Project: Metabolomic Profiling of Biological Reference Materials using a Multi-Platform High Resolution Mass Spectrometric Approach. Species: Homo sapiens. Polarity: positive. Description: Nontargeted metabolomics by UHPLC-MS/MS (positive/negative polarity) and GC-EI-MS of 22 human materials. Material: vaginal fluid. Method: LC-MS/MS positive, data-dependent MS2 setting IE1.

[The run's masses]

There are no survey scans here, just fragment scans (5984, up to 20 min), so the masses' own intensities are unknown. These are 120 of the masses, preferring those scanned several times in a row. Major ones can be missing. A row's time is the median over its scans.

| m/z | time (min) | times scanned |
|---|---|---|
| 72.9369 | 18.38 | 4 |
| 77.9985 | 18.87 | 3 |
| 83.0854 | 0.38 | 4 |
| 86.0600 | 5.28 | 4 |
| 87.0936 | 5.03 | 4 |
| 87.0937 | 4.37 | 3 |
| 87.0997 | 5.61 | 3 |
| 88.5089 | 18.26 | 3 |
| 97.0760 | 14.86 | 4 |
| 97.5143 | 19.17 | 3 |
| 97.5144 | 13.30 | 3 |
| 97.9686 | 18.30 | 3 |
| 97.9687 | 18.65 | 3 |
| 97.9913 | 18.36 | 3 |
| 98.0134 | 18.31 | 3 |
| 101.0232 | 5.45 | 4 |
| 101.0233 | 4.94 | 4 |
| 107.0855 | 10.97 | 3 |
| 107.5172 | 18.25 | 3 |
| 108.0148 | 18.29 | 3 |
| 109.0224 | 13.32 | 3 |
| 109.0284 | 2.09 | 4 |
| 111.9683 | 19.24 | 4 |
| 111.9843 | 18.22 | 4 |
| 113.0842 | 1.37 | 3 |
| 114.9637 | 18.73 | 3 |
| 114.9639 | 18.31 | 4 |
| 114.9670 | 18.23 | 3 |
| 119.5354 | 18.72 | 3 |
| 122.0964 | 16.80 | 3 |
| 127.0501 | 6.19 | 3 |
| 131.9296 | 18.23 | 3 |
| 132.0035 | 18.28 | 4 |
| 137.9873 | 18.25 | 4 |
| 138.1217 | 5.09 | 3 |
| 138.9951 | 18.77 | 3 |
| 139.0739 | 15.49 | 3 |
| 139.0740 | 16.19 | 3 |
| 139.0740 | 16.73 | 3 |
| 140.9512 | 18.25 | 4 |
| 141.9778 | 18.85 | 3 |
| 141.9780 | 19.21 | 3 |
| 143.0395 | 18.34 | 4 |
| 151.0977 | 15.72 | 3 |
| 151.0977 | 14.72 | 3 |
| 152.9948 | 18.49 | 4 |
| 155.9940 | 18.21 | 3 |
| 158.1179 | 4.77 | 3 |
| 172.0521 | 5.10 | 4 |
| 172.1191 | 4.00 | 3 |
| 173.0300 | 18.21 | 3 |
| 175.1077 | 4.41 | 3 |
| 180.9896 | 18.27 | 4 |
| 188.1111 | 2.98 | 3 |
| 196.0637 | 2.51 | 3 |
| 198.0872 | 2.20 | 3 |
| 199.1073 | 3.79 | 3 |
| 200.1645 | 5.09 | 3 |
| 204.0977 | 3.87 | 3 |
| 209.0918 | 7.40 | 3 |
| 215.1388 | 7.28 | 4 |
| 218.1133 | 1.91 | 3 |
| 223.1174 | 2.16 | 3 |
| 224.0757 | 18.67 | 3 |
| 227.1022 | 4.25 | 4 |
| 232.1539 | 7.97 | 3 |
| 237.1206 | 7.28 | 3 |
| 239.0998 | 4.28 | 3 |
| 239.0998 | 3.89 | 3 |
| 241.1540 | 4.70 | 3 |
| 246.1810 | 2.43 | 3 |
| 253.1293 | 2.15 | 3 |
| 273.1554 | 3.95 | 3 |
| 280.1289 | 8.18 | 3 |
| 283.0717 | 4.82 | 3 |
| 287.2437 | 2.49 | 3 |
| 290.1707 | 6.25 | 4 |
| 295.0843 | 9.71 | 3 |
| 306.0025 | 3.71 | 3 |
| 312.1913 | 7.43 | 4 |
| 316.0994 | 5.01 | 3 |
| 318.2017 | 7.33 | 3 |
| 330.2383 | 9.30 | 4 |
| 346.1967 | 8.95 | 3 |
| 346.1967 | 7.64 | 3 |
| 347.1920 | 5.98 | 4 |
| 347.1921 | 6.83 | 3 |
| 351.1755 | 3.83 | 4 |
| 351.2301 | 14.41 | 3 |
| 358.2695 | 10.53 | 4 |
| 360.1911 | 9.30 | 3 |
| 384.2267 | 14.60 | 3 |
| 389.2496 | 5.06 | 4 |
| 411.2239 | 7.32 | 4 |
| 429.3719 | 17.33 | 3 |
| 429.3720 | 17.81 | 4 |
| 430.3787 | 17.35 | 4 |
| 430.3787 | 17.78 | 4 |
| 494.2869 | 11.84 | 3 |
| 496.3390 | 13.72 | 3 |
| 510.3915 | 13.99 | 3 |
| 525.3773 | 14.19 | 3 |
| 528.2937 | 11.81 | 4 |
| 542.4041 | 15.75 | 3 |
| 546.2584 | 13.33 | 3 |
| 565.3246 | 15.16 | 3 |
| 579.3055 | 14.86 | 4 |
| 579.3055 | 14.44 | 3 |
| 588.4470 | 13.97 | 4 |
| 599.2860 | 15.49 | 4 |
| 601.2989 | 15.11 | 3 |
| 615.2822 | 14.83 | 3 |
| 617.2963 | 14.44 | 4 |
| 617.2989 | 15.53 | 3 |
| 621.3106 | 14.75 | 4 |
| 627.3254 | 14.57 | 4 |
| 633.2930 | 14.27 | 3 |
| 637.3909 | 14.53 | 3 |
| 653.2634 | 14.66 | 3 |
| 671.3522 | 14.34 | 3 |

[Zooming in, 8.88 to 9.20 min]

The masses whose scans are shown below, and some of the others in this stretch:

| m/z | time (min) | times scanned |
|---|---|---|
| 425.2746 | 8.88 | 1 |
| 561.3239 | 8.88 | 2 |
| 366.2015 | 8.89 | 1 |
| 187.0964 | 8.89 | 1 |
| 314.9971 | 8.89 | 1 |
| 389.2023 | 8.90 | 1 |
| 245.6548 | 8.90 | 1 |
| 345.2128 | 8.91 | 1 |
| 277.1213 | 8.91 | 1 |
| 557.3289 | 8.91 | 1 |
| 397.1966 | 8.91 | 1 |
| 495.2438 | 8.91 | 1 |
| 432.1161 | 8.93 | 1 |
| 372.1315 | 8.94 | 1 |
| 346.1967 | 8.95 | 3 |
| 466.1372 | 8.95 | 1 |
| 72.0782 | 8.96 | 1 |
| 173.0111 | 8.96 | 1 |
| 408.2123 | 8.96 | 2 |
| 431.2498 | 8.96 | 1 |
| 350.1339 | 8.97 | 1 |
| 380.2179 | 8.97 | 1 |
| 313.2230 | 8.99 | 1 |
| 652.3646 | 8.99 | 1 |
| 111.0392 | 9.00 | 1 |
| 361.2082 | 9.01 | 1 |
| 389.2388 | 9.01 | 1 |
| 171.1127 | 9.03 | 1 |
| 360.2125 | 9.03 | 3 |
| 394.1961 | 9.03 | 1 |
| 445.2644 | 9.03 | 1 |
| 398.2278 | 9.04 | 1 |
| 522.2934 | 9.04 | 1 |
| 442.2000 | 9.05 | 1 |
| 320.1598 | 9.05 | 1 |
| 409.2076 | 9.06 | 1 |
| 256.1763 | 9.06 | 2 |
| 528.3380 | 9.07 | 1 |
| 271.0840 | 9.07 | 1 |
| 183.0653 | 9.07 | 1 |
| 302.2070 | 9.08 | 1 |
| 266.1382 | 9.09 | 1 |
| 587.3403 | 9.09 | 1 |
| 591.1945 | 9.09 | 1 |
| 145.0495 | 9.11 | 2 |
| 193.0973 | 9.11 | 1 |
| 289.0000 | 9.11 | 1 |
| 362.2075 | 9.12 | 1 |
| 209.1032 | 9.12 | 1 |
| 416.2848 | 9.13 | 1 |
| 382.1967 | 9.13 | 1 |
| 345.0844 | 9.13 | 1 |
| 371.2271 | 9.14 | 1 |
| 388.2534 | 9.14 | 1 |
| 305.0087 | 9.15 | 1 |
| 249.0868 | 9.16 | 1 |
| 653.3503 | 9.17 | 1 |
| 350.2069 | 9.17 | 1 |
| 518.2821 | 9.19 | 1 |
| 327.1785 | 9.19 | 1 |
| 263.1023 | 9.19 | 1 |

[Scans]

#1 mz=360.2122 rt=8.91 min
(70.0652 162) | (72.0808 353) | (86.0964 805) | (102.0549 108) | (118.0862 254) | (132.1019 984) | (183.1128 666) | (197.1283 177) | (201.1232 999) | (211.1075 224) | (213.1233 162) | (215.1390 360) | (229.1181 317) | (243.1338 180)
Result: Fragments: 201.1232 C9H17N2O3+, 132.1019 C6H14NO2+, 86.0964 C5H12N+. Tentatively Glu-Val-Ile, CCC(C)C(NC(=O)C(NC(=O)C(N)CCC(=O)O)C(C)C)C(=O)O or a related isomer (C16H29N3O6, [M+H]+). Estimated probability 0.52.
Possible structures for C16H29N3O6 [M+H]+ (probability):
  0.25 Glu-Val-Ile, CCC(C)C(NC(=O)C(NC(=O)C(N)CCC(=O)O)C(C)C)C(=O)O
  0.13 Glu-Val-Leu, CC(C)CC(NC(=O)C(NC(=O)C(N)CCC(=O)O)C(C)C)C(=O)O
  0.62 other

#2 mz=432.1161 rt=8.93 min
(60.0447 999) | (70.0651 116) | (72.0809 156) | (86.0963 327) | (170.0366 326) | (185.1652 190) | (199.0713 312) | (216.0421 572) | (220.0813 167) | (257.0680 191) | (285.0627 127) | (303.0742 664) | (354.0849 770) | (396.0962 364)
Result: Precursor loses 2 H2O to 396.0962, C5H7NO3 to 303.0742. Formula candidates: C17H23ClN3O8+ 0.51; C21H19N3NaO6+ 0.11. If right, neutral C17H22ClN3O8, [M+H]+. Assuming C17H23ClN3O8+: peaks explained: 396.0962 C17H19ClN3O6+, 354.0849 C15H17ClN3O5+, 303.0742 C12H16ClN2O5+, 216.0421 C9H11ClNO3+, 86.0963 C5H12N+, 60.0447 C2H6NO+.

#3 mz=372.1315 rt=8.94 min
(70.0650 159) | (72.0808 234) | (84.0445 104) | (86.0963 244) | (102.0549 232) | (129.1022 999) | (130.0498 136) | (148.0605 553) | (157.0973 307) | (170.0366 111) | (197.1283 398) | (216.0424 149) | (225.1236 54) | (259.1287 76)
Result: Fragment formulas: 197.1283 C10H17N2O2+, 157.0973 C7H13N2O2+, 148.0605 C5H10NO4+, 129.1022 C6H13N2O+. Likely formula C16H22ClN3O5 ([M+H]+, ion C16H23ClN3O5+). Estimated probability 0.81.
Possible structures for C16H22ClN3O5 [M+H]+ (probability):
  0.17 CC(C)C(NC(=O)CN)C(=O)NC(Cc1ccc(O)c(Cl)c1)C(=O)O (in silico)
  0.03 CC(C)C(N)C(=O)NCC(=O)NC(Cc1ccc(O)c(Cl)c1)C(=O)O (in silico)
  0.80 other

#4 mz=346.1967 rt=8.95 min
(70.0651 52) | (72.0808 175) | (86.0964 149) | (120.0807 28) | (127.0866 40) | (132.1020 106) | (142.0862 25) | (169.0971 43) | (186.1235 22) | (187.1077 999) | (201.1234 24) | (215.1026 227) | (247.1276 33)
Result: Peaks explained: 215.1026 C9H15N2O4+, 187.1077 C8H15N2O3+. Tentatively Asp-Val-Leu, CC(C)CC(NC(=O)C(NC(=O)C(N)CC(=O)O)C(C)C)C(=O)O or a related isomer (C15H27N3O6, [M+H]+). Estimated probability 0.51. Likely class: Polypeptides.
Possible structures for C15H27N3O6 [M+H]+ (probability):
  0.29 Asp-Val-Leu, CC(C)CC(NC(=O)C(NC(=O)C(N)CC(=O)O)C(C)C)C(=O)O
  0.12 Asp-Val-Ile, CCC(C)C(NC(=O)C(NC(=O)C(N)CC(=O)O)C(C)C)C(=O)O
  0.59 other

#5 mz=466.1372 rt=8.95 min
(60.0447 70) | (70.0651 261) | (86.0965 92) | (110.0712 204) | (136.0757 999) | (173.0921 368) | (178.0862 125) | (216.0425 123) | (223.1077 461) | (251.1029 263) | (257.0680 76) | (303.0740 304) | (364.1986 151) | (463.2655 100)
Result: Assigned ions: 303.0740 C12H16ClN2O5+, 251.1029 C12H15N2O4+, 223.1077 C11H15N2O3+, 173.0921 C7H13N2O3+, 136.0757 C8H10NO+, 70.0651 C4H8N+. Likely formula C21H24ClN3O7 ([M+H]+, ion C21H25ClN3O7+). Estimated probability 0.72.

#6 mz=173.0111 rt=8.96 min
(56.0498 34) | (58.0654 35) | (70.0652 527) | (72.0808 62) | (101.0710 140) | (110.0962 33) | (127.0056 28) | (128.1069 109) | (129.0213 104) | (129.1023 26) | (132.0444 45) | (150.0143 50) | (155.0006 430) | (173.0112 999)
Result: Precursor loses H2O to 155.0006, CO2 to 129.0213. Assigned product ions: 155.0006 C6H4ClN2O+, 129.0213 C5H6ClN2+, 127.0056 C5H4ClN2+, 56.0498 C3H6N+. Ion formula probably C6H6ClN2O2+.

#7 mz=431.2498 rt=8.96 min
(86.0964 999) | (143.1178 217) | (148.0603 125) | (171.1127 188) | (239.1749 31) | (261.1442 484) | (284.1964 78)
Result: Fragments: 284.1964 C14H26N3O3+, 261.1442 C11H21N2O5+, 171.1127 C8H15N2O2+, 148.0603 C5H10NO4+, 143.1178 C7H15N2O+, 86.0964 C5H12N+. Likely formula C19H34N4O7 ([M+H]+, ion C19H35N4O7+). Estimated probability 0.99.
Possible structures for C19H34N4O7 [M+H]+ (probability):
  0.08 CCC(C)C(NC(=O)CN)C(=O)NC(C(=O)NC(CCC(=O)O)C(=O)O)C(C)CC (in silico)
  0.04 CCC(C)C(NC(=O)CN)C(=O)NC(CC(C)C)C(=O)NC(CCC(=O)O)C(=O)O (in silico)
  0.04 CC(C)CC(N)C(=O)NCC(=O)NC(CC(C)C)C(=O)NC(CCC(=O)O)C(=O)O
  0.84 other

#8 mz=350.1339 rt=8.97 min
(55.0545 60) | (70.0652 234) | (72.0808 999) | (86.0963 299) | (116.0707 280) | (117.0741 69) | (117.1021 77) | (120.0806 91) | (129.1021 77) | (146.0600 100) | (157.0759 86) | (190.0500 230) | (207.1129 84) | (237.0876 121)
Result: Assigned product ions: 237.0876 C11H13N2O4+, 190.0500 C10H8NO3+, 116.0707 C5H10NO2+, 86.0963 C5H12N+, 72.0808 C4H10N+, 70.0652 C4H8N+. Formula only (level 4): C16H19N3O6, [M+H]+.

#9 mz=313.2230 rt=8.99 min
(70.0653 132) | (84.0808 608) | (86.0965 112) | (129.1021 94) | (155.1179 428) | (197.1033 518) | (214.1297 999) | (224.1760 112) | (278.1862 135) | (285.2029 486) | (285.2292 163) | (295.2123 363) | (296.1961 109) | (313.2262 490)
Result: Precursor loses NH3 to 296.1961, H2O to 295.2123, CO to 285.2292, H2O + NH3 to 278.1862. Small ions: 155.1179 C8H15N2O+, 129.1021 C6H13N2O+, 86.0965 C5H12N+, 84.0808 C5H10N+, 70.0653 C4H8N+.

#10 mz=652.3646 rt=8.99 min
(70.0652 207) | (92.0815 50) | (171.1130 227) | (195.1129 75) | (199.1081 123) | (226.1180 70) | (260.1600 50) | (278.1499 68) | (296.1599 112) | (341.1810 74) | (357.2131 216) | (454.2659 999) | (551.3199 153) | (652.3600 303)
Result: Fragment formulas: 454.2659 C21H36N5O6+, 199.1081 C9H15N2O3+, 171.1130 C8H15N2O2+, 70.0652 C4H8N+. Likely formula C30H49N7O9 ([M+H]+, ion C30H50N7O9+). Estimated probability 0.99. Likely class: Polypeptides.

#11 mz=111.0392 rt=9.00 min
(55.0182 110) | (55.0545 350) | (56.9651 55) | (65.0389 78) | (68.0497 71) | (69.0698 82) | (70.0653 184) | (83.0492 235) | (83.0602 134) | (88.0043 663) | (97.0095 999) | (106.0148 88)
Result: Not annotated.

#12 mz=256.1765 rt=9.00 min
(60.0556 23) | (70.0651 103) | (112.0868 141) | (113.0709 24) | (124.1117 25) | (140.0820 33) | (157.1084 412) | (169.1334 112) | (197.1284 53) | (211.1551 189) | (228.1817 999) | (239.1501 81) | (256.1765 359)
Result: Fragment formulas: 228.1817 C10H22N5O+, 211.1551 C10H19N4O+, 157.1084 C6H13N4O+. Ion formula probably C11H22N5O2+. Estimated probability 0.66. Likely class: Carboxylic acids and derivatives.

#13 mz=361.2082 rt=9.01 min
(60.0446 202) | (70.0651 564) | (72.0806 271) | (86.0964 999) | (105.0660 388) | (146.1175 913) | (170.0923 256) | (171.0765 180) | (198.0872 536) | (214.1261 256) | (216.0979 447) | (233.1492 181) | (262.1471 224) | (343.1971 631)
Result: Peaks explained: 146.1175 C7H16NO2+, 86.0964 C5H12N+. Likely formula C15H28N4O6 ([M+H]+, ion C15H29N4O6+). Estimated probability 0.97. Likely class: Polypeptides.

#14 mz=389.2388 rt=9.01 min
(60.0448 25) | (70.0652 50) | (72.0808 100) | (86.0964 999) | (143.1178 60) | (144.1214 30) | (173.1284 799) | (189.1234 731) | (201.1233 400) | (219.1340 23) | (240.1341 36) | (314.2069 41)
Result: Fragments: 189.1234 C8H17N2O3+, 173.1284 C8H17N2O2+, 86.0964 C5H12N+. Likely formula C17H32N4O6 ([M+H]+, ion C17H33N4O6+). Estimated probability 0.98. Likely class: Polypeptides.
Possible structures for C17H32N4O6 [M+H]+ (probability):
  0.12 CC(C)CC(NC(=O)C(N)CO)C(=O)NC(CC(C)C)C(=O)NCC(=O)O (in silico)
  0.03 CCC(C)C(NC(=O)C(N)CO)C(=O)NC(CC(C)C)C(=O)NCC(=O)O (in silico)
  0.85 other

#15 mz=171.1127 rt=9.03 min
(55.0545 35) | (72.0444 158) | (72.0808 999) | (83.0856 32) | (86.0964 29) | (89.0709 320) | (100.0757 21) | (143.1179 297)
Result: Fragments: 143.1179 C7H15N2O+, 89.0709 C3H9N2O+, 72.0808 C4H10N+, 72.0444 C3H6NO+. Composition C8H15N2O2+; not identified further. Estimated probability 1.00. Likely class: Carboxylic acids and derivatives.

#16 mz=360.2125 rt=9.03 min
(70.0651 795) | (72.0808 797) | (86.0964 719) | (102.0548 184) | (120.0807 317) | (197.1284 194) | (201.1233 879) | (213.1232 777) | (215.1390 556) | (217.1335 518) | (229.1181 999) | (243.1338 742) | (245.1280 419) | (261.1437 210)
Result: Assigned ions: 243.1338 C11H19N2O4+, 229.1181 C10H17N2O4+, 213.1232 C10H17N2O3+, 201.1233 C9H17N2O3+, 72.0808 C4H10N+, 70.0651 C4H8N+. Tentatively Val-Glu-Ile, CCC(C)C(NC(=O)C(CCC(=O)O)NC(=O)C(N)C(C)C)C(=O)O or a related isomer (C16H29N3O6, [M+H]+). Estimated probability 0.51.
Possible structures for C16H29N3O6 [M+H]+ (probability):
  0.06 Val-Glu-Ile, CCC(C)C(NC(=O)C(CCC(=O)O)NC(=O)C(N)C(C)C)C(=O)O
  0.06 Val-Glu-Leu, CC(C)CC(NC(=O)C(CCC(=O)O)NC(=O)C(N)C(C)C)C(=O)O
  0.88 other

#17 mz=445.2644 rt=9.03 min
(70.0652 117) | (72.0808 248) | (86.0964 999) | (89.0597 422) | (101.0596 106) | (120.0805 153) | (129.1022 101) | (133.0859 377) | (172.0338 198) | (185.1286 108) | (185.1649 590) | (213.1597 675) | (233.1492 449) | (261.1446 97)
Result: Likely formula C20H36N4O7 ([M+H]+, ion C20H37N4O7+). A better scan would help confirm this. Estimated probability 0.84.

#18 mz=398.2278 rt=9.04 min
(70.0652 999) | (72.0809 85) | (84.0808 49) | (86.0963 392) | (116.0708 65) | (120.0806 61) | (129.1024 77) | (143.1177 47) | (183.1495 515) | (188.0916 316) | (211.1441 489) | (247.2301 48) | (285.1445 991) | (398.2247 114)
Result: Peaks explained: 285.1445 C13H21N2O5+, 183.1495 C10H19N2O+, 70.0652 C4H8N+. Ion formula probably C19H32N3O6+. Estimated probability 0.62.

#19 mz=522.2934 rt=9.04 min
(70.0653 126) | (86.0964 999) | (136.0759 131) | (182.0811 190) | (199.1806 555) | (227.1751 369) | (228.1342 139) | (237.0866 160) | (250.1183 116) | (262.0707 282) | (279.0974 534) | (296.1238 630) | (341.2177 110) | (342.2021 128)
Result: Likely formula C25H39N5O7 ([M+H]+, ion C25H40N5O7+). Estimated probability 0.99.

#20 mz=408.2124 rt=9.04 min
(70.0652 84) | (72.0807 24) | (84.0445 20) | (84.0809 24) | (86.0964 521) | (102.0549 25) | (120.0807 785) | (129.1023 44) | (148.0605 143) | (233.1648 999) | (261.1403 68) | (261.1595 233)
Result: Fragment formulas: 233.1648 C14H21N2O+, 120.0807 C8H10N+. Likely formula C20H29N3O6 ([M+H]+, ion C20H30N3O6+). Estimated probability 0.99. Likely class: Polypeptides.
Possible structures for C20H29N3O6 [M+H]+ (probability):
  0.28 Leu-Phe-Glu, CC(C)CC(N)C(=O)NC(Cc1ccccc1)C(=O)NC(CCC(=O)O)C(=O)O
  0.17 Ile-Phe-Glu, CCC(C)C(N)C(=O)NC(Cc1ccccc1)C(=O)NC(CCC(=O)O)C(=O)O
  0.55 other

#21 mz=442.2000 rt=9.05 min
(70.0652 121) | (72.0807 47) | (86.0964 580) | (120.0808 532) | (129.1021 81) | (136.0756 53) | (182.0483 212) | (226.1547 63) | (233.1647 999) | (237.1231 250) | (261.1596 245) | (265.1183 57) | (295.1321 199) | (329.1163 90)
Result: Likely formula C20H31N3O6S ([M+H]+, ion C20H32N3O6S+). Estimated probability 0.99. Likely class: Polypeptides.

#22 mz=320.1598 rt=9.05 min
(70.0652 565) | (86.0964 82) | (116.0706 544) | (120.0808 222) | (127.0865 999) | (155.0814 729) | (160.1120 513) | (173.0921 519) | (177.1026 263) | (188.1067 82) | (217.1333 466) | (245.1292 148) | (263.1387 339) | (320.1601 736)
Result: Fragment formulas: 155.0814 C7H11N2O2+, 127.0865 C6H11N2O+. Composition C16H22N3O4+; not identified further. Estimated probability 1.00.

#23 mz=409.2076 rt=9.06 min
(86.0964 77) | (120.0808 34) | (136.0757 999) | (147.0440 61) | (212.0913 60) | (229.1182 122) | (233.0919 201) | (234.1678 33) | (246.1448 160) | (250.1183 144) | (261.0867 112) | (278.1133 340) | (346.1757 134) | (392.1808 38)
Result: Assigned product ions: 346.1757 C18H24N3O4+, 278.1133 C13H16N3O4+, 250.1183 C12H16N3O3+, 246.1448 C10H20N3O4+, 233.0919 C12H13N2O3+, 136.0757 C8H10NO+. Tentatively Tyr-Leu-Asn, CC(C)CC(NC(=O)C(N)Cc1ccc(O)cc1)C(=O)NC(CC(N)=O)C(=O)O or a related isomer (C19H28N4O6, [M+H]+). Estimated probability 0.52.

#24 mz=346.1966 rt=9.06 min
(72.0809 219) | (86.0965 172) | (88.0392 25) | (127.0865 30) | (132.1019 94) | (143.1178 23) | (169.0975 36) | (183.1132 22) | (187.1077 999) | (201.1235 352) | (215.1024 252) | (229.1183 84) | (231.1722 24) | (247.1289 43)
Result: Fragments: 215.1024 C9H15N2O4+, 201.1235 C9H17N2O3+, 187.1077 C8H15N2O3+, 132.1019 C6H14NO2+, 86.0965 C5H12N+, 72.0809 C4H10N+. Likely formula C15H27N3O6 ([M+H]+, ion C15H28N3O6+). Estimated probability 0.98. Likely class: Polypeptides.
Possible structures for C15H27N3O6 [M+H]+ (probability):
  0.09 Val-Asp-Ile, CCC(C)C(NC(=O)C(CC(=O)O)NC(=O)C(N)C(C)C)C(=O)O
  0.07 Val-Asp-Leu, CC(C)CC(NC(=O)C(CC(=O)O)NC(=O)C(N)C(C)C)C(=O)O
  0.84 other

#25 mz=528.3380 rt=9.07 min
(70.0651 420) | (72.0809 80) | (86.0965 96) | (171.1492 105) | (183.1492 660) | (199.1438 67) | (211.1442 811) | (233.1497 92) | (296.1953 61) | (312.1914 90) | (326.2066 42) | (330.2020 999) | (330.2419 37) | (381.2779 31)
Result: Peaks explained: 330.2020 C15H28N3O5+, 211.1442 C11H19N2O2+, 183.1492 C10H19N2O+, 171.1492 C9H19N2O+, 86.0965 C5H12N+, 70.0651 C4H8N+. Likely formula C25H45N5O7 ([M+H]+, ion C25H46N5O7+). Estimated probability 0.98. Likely class: Polypeptides.

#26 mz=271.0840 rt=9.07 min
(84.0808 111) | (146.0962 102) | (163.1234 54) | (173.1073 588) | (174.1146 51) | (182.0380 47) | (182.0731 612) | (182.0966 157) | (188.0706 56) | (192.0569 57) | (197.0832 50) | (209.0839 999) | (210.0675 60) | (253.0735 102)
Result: Precursor loses H2O to 253.0735. Assigned product ions: 253.0735 C12H14ClN2O2+, 209.0839 C11H14ClN2+, 182.0731 C10H13ClN+, 173.1073 C11H13N2+, 146.0962 C10H12N+, 84.0808 C5H10N+. Ion formula probably C12H16ClN2O3+. Estimated probability 0.77.

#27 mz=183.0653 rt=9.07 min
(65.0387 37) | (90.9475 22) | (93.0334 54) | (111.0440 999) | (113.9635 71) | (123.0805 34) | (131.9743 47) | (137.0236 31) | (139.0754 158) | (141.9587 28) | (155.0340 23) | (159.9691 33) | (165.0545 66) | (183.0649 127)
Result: Fragments: 139.0754 C8H11O2+, 111.0440 C6H7O2+. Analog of 2,3-Dihydroxybenzoic acid (O=C(O)c1cccc(O)c1O); mass difference +28.0313, +C2H4. That gives C9H10O4 ([M+H]+). Treat the relationship as a lead only.

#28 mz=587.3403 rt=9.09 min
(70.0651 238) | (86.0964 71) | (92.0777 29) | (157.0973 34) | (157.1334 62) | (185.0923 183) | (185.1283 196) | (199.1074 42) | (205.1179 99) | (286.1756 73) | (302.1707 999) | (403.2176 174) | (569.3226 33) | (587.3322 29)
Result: Assigned product ions: 302.1707 C13H24N3O5+, 185.1283 C9H17N2O2+, 70.0651 C4H8N+. Likely formula C26H46N6O9 ([M+H]+, ion C26H47N6O9+). Estimated probability 0.99.

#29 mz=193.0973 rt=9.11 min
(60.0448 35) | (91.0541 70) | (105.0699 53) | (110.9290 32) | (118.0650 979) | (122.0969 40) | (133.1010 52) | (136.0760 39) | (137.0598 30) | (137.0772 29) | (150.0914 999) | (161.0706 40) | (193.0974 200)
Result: Assigned product ions: 150.0914 C9H12NO+, 118.0650 C8H8N+, 91.0541 C7H7+. Composition C10H13N2O2+; not identified further. Estimated probability 0.99.
Possible structures for C10H12N2O2 [M+H]+ (probability):
  0.11 COC1NC(=O)NC1c1ccccc1 (in silico)
  0.89 other

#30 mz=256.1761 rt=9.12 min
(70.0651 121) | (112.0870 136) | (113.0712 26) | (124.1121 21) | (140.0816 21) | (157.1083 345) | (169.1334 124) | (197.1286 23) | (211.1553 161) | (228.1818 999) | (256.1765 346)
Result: Precursor loses CO to 228.1818, CH3NO to 211.1553. Peaks explained: 228.1818 C10H22N5O+, 211.1553 C10H19N4O+, 169.1334 C9H17N2O+, 157.1083 C6H13N4O+, 112.0870 C5H10N3+, 70.0651 C4H8N+. Ion formula probably C11H22N5O2+. Estimated probability 0.66. Likely class: Carboxylic acids and derivatives.

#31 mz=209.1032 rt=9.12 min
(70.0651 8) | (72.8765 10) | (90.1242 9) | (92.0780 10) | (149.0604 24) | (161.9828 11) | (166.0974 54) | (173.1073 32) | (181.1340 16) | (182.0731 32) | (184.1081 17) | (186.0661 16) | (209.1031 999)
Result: Precursor loses HNCO to 166.0974. Assigned product ions: 166.0974 C8H12N3O+, 70.0651 C4H8N+. Ion formula probably C9H13N4O2+.

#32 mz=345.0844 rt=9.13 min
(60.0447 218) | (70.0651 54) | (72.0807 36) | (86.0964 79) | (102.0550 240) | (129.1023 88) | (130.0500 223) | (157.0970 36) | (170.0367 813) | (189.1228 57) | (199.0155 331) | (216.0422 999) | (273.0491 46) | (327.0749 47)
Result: Likely formula C14H17ClN2O6 ([M+H]+, ion C14H18ClN2O6+). Estimated probability 0.99. Likely class: Carboxylic acids and derivatives.
Possible structures for C14H17ClN2O6 [M+H]+ (probability):
  0.20 CC(=O)NC(CO)C(=O)NC(Cc1ccc(O)c(Cl)c1)C(=O)O (in silico)
  0.80 other

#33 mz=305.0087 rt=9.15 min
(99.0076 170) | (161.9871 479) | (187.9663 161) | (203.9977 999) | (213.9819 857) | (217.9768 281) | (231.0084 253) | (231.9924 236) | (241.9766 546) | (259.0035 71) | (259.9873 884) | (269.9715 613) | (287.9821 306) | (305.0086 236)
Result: Assigned product ions: 269.9715 C11H6Cl2NO3+, 259.9873 C10H8Cl2NO3+, 241.9766 C10H6Cl2NO2+, 213.9819 C9H6Cl2NO+, 203.9977 C8H8Cl2NO+, 161.9871 C6H6Cl2N+. Likely formula C11H10Cl2N2O4 ([M+H]+, ion C11H11Cl2N2O4+). Estimated probability 0.98.

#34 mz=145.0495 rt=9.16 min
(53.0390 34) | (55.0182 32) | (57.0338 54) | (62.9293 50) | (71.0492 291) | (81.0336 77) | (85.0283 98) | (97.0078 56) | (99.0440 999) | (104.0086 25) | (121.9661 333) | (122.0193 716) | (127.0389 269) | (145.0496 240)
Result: Composition C6H9O4+; not identified further. Possibly formed in the source. Estimated probability 1.00.

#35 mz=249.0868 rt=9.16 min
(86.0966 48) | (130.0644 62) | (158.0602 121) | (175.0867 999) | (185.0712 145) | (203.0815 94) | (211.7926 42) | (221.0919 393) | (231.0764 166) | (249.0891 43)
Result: Assigned product ions: 231.0764 C12H11N2O3+, 221.0919 C11H13N2O3+, 203.0815 C11H11N2O2+, 185.0712 C11H9N2O+, 175.0867 C10H11N2O+, 158.0602 C10H8NO+. Likely formula C12H12N2O4 ([M+H]+, ion C12H13N2O4+). Estimated probability 0.96.
Possible structures for C12H12N2O4 [M+H]+ (probability):
  0.45 2-formamido-3-(5-hydroxy-1H-indol-3-yl)propanoic acid, O=CNC(Cc1c[nH]c2ccc(O)cc12)C(=O)O
  0.03 O=CNC(CC1C(=O)Nc2ccccc21)C(=O)O (in silico)
  0.52 other

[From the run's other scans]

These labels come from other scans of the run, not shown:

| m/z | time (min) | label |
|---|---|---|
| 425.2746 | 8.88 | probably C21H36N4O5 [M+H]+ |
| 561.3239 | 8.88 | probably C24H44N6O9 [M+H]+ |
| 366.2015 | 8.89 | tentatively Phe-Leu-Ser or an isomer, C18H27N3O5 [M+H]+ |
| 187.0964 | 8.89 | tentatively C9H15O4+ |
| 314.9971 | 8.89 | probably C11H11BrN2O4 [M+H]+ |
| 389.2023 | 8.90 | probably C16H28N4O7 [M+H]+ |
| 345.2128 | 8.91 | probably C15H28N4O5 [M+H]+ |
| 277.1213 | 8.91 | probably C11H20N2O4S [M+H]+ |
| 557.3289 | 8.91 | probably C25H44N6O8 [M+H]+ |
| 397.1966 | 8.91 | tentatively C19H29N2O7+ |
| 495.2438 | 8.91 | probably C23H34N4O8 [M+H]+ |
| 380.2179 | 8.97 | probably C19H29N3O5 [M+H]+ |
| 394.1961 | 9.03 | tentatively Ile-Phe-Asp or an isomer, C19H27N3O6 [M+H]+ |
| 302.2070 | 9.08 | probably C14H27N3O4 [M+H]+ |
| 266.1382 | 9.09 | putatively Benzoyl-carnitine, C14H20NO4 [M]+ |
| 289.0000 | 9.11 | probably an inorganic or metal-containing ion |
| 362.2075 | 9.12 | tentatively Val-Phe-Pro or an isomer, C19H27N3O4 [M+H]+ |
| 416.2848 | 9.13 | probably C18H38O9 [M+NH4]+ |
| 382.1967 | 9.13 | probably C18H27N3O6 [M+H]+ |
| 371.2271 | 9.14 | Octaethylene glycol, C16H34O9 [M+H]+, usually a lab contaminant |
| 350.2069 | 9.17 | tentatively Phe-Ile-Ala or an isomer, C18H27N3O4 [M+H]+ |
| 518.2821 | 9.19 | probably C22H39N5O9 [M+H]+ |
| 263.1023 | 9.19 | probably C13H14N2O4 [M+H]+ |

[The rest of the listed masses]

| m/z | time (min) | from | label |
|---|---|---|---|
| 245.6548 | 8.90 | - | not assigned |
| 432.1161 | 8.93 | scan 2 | not assigned |
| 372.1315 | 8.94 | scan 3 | probably C16H22ClN3O5 [M+H]+ |
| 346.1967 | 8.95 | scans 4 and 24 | tentatively Asp-Val-Leu or an isomer, C15H27N3O6 [M+H]+ |
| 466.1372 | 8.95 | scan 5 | probably C21H24ClN3O7 [M+H]+ |
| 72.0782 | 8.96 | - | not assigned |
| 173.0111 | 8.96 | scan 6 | tentatively C6H6ClN2O2+ |
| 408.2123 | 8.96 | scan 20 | probably C20H29N3O6 [M+H]+ |
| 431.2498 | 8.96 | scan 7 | probably C19H34N4O7 [M+H]+ |
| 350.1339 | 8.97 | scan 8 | probably C16H19N3O6 [M+H]+ |
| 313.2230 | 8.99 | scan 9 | not assigned |
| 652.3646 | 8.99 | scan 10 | probably C30H49N7O9 [M+H]+ |
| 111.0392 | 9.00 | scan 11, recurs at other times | not assigned (perhaps background, or a peak's tail) |
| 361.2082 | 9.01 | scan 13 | probably C15H28N4O6 [M+H]+ |
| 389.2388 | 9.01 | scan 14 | probably C17H32N4O6 [M+H]+ |
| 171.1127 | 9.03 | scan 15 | C8H15N2O2+ |
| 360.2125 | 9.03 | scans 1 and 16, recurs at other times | tentatively Glu-Val-Ile or an isomer, C16H29N3O6 [M+H]+ (perhaps background, or a peak's tail) |
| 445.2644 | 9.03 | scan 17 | probably C20H36N4O7 [M+H]+ |
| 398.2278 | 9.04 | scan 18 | tentatively C19H32N3O6+ |
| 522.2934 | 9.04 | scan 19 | probably C25H39N5O7 [M+H]+ |
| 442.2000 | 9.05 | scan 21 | probably C20H31N3O6S [M+H]+ |
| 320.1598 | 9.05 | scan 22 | C16H22N3O4+ |
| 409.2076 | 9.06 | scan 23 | tentatively Tyr-Leu-Asn or an isomer, C19H28N4O6 [M+H]+ |
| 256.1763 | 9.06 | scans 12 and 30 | tentatively C11H22N5O2+ |
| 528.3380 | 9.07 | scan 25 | probably C25H45N5O7 [M+H]+ |
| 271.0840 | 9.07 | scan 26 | tentatively C12H16ClN2O3+ |
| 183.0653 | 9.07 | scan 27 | probably C9H10O4 [M+H]+ |
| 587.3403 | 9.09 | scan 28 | probably C26H46N6O9 [M+H]+ |
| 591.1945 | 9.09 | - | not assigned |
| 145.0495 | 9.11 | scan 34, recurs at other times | C6H9O4+ (perhaps background, or a peak's tail) |
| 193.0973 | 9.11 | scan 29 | C10H13N2O2+ |
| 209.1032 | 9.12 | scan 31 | tentatively C9H13N4O2+ |
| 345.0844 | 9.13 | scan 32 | probably C14H17ClN2O6 [M+H]+ |
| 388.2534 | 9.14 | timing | probably [M+NH4]+ of the molecule that gives 371.2271 (Octaethylene glycol), usually a lab contaminant |
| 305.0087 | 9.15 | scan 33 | probably C11H10Cl2N2O4 [M+H]+ |
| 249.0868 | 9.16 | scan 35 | probably C12H12N2O4 [M+H]+ |
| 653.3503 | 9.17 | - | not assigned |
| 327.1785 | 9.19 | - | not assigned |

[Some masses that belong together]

- At 9.14 min, 2 masses probably come from one molecule, Octaethylene glycol (C16H34O9), usually a lab contaminant: 371.2271 [M+H]+ and 388.2534 [M+NH4]+.